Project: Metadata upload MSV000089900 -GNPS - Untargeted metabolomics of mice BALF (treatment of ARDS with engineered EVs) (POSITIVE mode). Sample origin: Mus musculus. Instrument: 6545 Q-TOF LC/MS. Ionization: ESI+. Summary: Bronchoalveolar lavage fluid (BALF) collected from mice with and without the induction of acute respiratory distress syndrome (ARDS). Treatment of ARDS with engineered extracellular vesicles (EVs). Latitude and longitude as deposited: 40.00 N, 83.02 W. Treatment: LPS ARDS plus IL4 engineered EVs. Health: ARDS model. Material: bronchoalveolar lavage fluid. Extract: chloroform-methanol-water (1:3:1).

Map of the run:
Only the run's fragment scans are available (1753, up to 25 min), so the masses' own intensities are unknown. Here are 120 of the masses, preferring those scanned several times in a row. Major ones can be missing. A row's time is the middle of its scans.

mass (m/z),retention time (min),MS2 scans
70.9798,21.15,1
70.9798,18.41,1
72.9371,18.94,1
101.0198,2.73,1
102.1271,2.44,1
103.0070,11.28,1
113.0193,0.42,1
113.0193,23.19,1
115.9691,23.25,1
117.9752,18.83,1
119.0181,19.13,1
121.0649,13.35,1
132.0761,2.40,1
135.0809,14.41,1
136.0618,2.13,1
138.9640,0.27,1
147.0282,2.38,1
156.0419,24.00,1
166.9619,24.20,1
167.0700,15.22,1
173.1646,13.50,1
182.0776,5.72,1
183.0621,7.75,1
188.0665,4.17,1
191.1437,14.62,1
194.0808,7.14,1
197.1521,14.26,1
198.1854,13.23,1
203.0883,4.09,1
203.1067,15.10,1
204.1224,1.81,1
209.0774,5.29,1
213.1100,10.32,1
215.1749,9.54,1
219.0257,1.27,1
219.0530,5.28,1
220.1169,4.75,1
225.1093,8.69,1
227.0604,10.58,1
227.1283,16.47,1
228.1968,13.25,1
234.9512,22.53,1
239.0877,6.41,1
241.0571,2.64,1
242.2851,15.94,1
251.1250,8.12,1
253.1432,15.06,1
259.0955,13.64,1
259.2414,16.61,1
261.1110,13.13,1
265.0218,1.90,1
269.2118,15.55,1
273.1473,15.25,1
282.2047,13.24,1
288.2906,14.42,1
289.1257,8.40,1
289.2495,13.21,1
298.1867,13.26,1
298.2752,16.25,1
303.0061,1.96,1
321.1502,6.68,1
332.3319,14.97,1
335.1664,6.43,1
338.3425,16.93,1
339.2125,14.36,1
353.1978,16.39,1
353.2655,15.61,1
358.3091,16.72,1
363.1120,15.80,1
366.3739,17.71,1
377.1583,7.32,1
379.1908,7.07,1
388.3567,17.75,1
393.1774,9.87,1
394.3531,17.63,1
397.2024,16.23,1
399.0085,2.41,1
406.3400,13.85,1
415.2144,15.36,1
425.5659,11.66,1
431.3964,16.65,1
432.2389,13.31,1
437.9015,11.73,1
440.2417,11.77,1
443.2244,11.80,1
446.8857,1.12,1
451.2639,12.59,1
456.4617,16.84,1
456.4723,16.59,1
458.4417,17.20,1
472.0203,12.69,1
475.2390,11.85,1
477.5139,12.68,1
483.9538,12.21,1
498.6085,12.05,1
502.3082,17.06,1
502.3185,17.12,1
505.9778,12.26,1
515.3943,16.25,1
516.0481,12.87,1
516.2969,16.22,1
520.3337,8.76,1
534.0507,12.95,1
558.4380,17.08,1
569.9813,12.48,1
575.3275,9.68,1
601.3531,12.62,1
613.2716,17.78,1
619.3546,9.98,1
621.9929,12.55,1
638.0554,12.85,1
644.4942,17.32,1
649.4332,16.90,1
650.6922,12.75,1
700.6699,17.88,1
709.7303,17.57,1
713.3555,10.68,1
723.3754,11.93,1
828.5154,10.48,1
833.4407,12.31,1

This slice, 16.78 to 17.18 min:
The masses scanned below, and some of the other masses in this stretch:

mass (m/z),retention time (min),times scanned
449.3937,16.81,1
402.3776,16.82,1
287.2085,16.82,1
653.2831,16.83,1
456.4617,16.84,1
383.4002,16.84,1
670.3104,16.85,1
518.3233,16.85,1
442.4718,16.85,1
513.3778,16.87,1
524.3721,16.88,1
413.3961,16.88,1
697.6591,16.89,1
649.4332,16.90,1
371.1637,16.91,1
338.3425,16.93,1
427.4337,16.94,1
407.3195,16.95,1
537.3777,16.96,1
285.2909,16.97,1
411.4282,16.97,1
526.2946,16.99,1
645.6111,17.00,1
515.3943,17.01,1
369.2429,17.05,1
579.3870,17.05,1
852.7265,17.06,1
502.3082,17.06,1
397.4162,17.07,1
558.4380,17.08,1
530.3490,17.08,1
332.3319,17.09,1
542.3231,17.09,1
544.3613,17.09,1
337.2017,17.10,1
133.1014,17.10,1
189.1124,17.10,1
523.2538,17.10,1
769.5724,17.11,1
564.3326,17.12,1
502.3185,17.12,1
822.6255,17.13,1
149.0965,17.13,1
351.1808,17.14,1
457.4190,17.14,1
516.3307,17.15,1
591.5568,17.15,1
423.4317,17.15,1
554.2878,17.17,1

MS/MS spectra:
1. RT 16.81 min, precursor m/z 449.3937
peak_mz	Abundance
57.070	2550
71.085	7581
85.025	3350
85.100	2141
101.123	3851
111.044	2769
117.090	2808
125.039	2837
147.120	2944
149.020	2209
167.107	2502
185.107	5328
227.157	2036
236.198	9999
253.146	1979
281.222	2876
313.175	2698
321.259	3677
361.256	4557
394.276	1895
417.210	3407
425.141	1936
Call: No confident formula. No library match.

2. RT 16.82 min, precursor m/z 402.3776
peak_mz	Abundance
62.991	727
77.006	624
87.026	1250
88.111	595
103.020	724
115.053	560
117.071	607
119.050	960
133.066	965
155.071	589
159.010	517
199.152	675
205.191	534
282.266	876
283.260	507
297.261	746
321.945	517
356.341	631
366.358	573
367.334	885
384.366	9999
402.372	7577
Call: Neutral losses: H2O to 384.366. No confident formula. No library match.

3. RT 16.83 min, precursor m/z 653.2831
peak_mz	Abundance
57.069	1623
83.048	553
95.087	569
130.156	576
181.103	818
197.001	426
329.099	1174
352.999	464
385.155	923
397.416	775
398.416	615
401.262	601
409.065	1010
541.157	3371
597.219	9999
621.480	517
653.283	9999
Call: Neutral losses: C4H8 to 597.219. Ranked ion formulas (unconfirmed): C36H40F3N2O6+, score 0.31. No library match.

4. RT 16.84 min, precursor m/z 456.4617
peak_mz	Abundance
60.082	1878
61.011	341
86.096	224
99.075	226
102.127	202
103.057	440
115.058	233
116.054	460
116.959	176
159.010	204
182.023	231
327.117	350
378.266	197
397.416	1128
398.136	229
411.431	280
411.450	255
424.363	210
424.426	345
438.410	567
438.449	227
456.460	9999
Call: Neutral losses: H2O to 438.449. No confident formula. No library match.

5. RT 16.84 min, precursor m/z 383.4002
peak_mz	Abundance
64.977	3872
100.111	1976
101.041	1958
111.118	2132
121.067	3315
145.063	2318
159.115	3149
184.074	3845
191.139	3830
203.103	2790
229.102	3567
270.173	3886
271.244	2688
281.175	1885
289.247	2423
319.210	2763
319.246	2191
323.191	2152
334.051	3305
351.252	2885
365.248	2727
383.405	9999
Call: No confident formula. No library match.

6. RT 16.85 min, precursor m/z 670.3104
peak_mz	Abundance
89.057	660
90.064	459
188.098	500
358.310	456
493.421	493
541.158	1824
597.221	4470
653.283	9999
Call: Neutral losses: NH3 to 653.283. Ranked ion formulas (unconfirmed): C38H44N3O8+, score 0.33; C35H48N3O8S+, score 0.21; C36H45N3NaO8+, score 0.11. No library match.

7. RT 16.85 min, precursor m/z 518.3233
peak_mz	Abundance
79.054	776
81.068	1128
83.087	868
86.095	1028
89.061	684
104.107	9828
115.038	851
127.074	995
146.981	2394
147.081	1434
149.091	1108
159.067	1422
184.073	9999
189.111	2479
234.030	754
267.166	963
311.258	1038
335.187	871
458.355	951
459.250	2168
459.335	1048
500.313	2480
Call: Neutral losses: H2O to 500.313, C3H9N to 459.250. Ranked ion formulas (unconfirmed): C28H44N3O6+, score 0.13. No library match.

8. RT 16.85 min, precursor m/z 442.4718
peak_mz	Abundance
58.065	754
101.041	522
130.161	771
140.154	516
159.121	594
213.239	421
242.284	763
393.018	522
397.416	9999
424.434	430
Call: Tentative composition C27H60N3O+. This ion alone may not settle the call.
Peaks: 58.065 C3H8N+; 242.284 C16H36N+; 397.416 C25H53N2O+ loss of C2H7N

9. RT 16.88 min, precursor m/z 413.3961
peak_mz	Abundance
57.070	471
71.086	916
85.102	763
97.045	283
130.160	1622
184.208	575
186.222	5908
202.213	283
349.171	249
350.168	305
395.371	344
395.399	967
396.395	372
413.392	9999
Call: No confident formula. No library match.

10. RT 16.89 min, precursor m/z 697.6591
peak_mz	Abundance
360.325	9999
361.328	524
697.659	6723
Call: The ion is C44H86N2NaO2+.

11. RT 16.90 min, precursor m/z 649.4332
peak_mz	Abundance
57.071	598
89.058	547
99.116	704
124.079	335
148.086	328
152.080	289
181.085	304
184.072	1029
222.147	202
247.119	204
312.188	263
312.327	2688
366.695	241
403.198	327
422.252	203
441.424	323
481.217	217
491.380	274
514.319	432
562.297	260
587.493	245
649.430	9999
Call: No confident formula. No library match.

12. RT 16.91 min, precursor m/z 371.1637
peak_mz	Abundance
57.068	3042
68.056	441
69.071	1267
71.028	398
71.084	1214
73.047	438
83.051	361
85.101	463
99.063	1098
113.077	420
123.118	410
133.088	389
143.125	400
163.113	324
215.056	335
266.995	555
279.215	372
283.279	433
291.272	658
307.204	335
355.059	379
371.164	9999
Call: No confident formula. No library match.

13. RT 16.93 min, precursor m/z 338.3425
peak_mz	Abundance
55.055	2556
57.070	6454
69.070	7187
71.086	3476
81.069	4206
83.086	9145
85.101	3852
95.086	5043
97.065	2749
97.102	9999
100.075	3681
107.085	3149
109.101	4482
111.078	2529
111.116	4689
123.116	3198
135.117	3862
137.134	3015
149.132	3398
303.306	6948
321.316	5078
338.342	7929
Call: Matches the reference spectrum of FA 22:1 amide: C22H43NO, ion [M+H]+.
Peaks: 55.055 C4H7+; 57.070 C4H9+; 69.070 C5H9+; 71.086 C5H11+; 81.069 C6H9+; 83.086 C6H11+; 85.101 C6H13+; 95.086 C7H11+; 97.065 C6H9O+; 97.102 C7H13+; 100.075 C5H10NO+; 107.085 C8H11+; 109.101 C8H13+; 111.116 C8H15+; 123.116 C9H15+; 135.117 C10H15+; 137.134 C10H17+; 149.132 C11H17+; 303.306 C22H39+ loss of H2O + NH3; 321.316 C22H41O+ loss of NH3; 338.342 precursor

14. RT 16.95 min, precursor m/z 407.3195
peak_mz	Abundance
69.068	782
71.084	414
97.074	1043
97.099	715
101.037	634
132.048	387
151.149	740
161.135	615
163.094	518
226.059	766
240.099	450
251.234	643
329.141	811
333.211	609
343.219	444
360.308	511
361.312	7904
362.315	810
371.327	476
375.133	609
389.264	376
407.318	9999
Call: Neutral losses: CH2O2 to 361.312. No confident formula. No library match.

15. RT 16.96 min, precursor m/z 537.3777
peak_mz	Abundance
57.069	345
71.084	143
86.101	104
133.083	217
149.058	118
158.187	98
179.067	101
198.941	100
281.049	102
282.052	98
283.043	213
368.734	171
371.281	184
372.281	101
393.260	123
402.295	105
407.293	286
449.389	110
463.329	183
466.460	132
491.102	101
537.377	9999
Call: Tentative composition C29H54NaO7+. This ion alone may not settle the call.

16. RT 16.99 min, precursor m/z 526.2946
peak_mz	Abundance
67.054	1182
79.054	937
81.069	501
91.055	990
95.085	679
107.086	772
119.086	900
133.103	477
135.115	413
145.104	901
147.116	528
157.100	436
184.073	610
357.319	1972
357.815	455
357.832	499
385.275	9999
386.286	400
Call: Tentative composition C27H45NO7P+.
Peaks: 67.054 C5H7+; 79.054 C6H7+; 81.069 C6H9+; 91.055 C7H7+; 95.085 C7H11+; 107.086 C8H11+; 119.086 C9H11+; 135.115 C10H15+; 147.116 C11H15+; 157.100 C12H13+; 385.275 C25H37O3+ loss of C2H8NO4P

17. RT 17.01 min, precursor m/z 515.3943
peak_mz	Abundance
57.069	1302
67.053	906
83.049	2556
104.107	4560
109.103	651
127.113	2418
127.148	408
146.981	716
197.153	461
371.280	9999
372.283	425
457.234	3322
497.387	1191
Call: Tentative composition C29H55O7+.
Candidates for C29H54O7 [M+H]+, with the chance of each: CCCCCCCC(=O)OCC(CO)(COC(=O)CCCCCCC)COC(=O)CCCCCCC: 13%; something else: 87%
Peaks: 57.069 C4H9+; 67.053 C5H7+; 83.049 C5H7O+; 127.113 C8H15O+; 127.148 C9H19+; 197.153 C12H21O2+; 371.280 C21H39O5+ loss of C8H16O2; 497.387 C29H53O6+ loss of H2O

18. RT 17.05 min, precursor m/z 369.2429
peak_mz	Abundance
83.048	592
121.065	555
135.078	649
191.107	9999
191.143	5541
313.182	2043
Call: C24H33O3+; most likely C24H32O3 as [M+H]+. No structure assigned.
Peaks: 83.048 C5H7O+; 121.065 C8H9O+; 135.078 C9H11O+; 191.107 C12H15O2+ loss of C12H18O; 191.143 C13H19O+ loss of C11H14O2; 313.182 C20H25O3+ loss of C4H8

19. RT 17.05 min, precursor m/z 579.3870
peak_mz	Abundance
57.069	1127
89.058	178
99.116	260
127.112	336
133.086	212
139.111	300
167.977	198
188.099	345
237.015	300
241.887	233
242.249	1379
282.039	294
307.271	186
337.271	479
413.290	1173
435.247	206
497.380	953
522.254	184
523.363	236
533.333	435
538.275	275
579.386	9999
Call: No confident formula. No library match.

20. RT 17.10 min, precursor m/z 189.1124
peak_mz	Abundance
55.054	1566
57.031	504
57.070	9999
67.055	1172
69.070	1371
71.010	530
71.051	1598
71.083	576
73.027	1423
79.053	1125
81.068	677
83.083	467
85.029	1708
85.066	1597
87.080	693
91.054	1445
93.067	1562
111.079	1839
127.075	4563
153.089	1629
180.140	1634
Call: The ion is C9H17O4+.
Peaks: 55.054 C4H7+ loss of C5H10O4; 57.070 C4H9+ loss of C5H8O4; 67.055 C5H7+ loss of C4H10O4; 69.070 C5H9+ loss of C4H8O4; 71.051 C4H7O+ loss of C5H10O3; 73.027 C3H5O2+ loss of C6H12O2; 79.053 C6H7+; 85.029 C4H5O2+ loss of C5H12O2; 85.066 C5H9O+ loss of C4H8O3; 87.080 C5H11O+ loss of C4H6O3; 91.054 C7H7+; 111.079 C7H11O+ loss of C2H6O3; 127.075 C7H11O2+ loss of C2H6O2; 153.089 C9H13O2+ loss of 2 H2O

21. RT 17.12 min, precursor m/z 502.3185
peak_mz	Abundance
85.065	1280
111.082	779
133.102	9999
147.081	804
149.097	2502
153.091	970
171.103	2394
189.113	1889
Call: [M+NH4]+ of C29H40O6; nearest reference CCCc1ccc(C2OC(C(O)CO)C3OC(c4ccc(CCC)cc4)OC(CCC)C3O2)cc1, or a close isomer.
Peaks: 85.065 C5H9O+; 133.102 C10H13+; 147.081 C10H11O+; 149.097 C10H13O+; 153.091 C9H13O2+; 171.103 C9H15O3+; 189.113 C9H17O4+

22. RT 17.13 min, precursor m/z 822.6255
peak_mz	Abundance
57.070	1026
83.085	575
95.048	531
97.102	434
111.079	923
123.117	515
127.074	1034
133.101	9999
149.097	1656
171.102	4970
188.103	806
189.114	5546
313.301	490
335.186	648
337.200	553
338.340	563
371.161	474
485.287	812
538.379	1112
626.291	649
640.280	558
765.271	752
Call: No confident formula. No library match.

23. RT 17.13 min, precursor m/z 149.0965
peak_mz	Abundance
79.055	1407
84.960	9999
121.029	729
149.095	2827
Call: Tentative composition C10H13O+. May be an in-source fragment. Some main peaks are unassigned, so the spectrum may be mixed.

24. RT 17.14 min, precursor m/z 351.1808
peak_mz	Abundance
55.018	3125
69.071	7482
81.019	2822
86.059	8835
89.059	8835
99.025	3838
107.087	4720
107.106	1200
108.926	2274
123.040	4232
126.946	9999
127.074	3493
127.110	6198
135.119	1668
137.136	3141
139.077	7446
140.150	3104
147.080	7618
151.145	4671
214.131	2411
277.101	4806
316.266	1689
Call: No confident formula. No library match.

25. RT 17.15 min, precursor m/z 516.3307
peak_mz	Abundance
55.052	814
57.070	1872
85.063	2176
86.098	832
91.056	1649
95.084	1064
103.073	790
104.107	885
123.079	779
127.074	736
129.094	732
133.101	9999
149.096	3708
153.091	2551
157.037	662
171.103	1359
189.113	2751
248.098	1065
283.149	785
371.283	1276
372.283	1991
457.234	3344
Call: Tentative composition C30H46NO6+. This scan alone may not settle the call.
Peaks: 55.052 C4H7+; 57.070 C4H9+; 85.063 C5H9O+; 91.056 C7H7+; 95.084 C7H11+; 103.073 C5H11O2+; 123.079 C8H11O+; 127.074 C7H11O2+; 133.101 C10H13+; 149.096 C10H13O+; 153.091 C9H13O2+; 189.113 C9H17O4+; 283.149 C22H19+

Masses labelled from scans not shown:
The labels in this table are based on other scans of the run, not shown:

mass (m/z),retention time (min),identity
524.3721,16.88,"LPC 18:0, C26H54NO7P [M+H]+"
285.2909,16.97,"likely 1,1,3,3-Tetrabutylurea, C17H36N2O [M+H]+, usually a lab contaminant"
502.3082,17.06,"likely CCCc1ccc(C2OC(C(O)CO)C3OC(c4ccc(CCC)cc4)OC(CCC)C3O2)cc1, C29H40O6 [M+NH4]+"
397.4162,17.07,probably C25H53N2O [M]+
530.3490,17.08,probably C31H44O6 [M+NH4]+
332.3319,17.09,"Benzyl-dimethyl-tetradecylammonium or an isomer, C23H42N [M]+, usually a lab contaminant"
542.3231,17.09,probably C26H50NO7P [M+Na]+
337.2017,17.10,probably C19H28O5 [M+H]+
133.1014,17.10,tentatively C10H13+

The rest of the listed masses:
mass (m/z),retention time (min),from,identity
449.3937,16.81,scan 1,not assigned
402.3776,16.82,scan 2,not assigned
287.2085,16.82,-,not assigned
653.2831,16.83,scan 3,not assigned
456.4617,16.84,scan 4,not assigned
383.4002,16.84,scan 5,not assigned
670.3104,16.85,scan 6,not assigned
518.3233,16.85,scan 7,not assigned
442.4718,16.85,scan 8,tentatively C27H60N3O+
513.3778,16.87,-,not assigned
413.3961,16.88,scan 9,not assigned
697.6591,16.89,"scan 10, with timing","probably [2M+Na]+ of the molecule that gives 338.3425 (putatively FA 22:1 amide), usually a lab contaminant"
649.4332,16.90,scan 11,not assigned
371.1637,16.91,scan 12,not assigned
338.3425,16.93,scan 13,"putatively FA 22:1 amide, C22H43NO [M+H]+, usually a lab contaminant"
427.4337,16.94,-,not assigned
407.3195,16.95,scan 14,not assigned
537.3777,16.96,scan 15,tentatively C29H54NaO7+
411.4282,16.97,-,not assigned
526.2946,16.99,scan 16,tentatively C27H45NO7P+
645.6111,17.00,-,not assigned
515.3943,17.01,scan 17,tentatively C29H55O7+
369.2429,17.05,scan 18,probably C24H32O3 [M+H]+
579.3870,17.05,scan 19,not assigned
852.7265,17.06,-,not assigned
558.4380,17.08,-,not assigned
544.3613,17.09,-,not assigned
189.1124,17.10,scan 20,C9H17O4+
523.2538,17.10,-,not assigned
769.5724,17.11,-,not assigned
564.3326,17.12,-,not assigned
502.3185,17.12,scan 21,"tentatively CCCc1ccc(C2OC(C(O)CO)C3OC(c4ccc(CCC)cc4)OC(CCC)C3O2)cc1 or an isomer, C29H40O6 [M+NH4]+"
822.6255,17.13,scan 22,not assigned
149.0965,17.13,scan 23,tentatively C10H13O+ (the spectrum may be mixed)
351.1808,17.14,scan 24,not assigned
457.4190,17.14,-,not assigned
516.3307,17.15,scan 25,tentatively C30H46NO6+
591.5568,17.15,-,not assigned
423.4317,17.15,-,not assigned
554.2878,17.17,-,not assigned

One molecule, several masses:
- At 16.93 min, 2 masses probably come from one molecule, putatively FA 22:1 amide (C22H43NO), usually a lab contaminant: 338.3425 [M+H]+ and 697.6591 [2M+Na]+.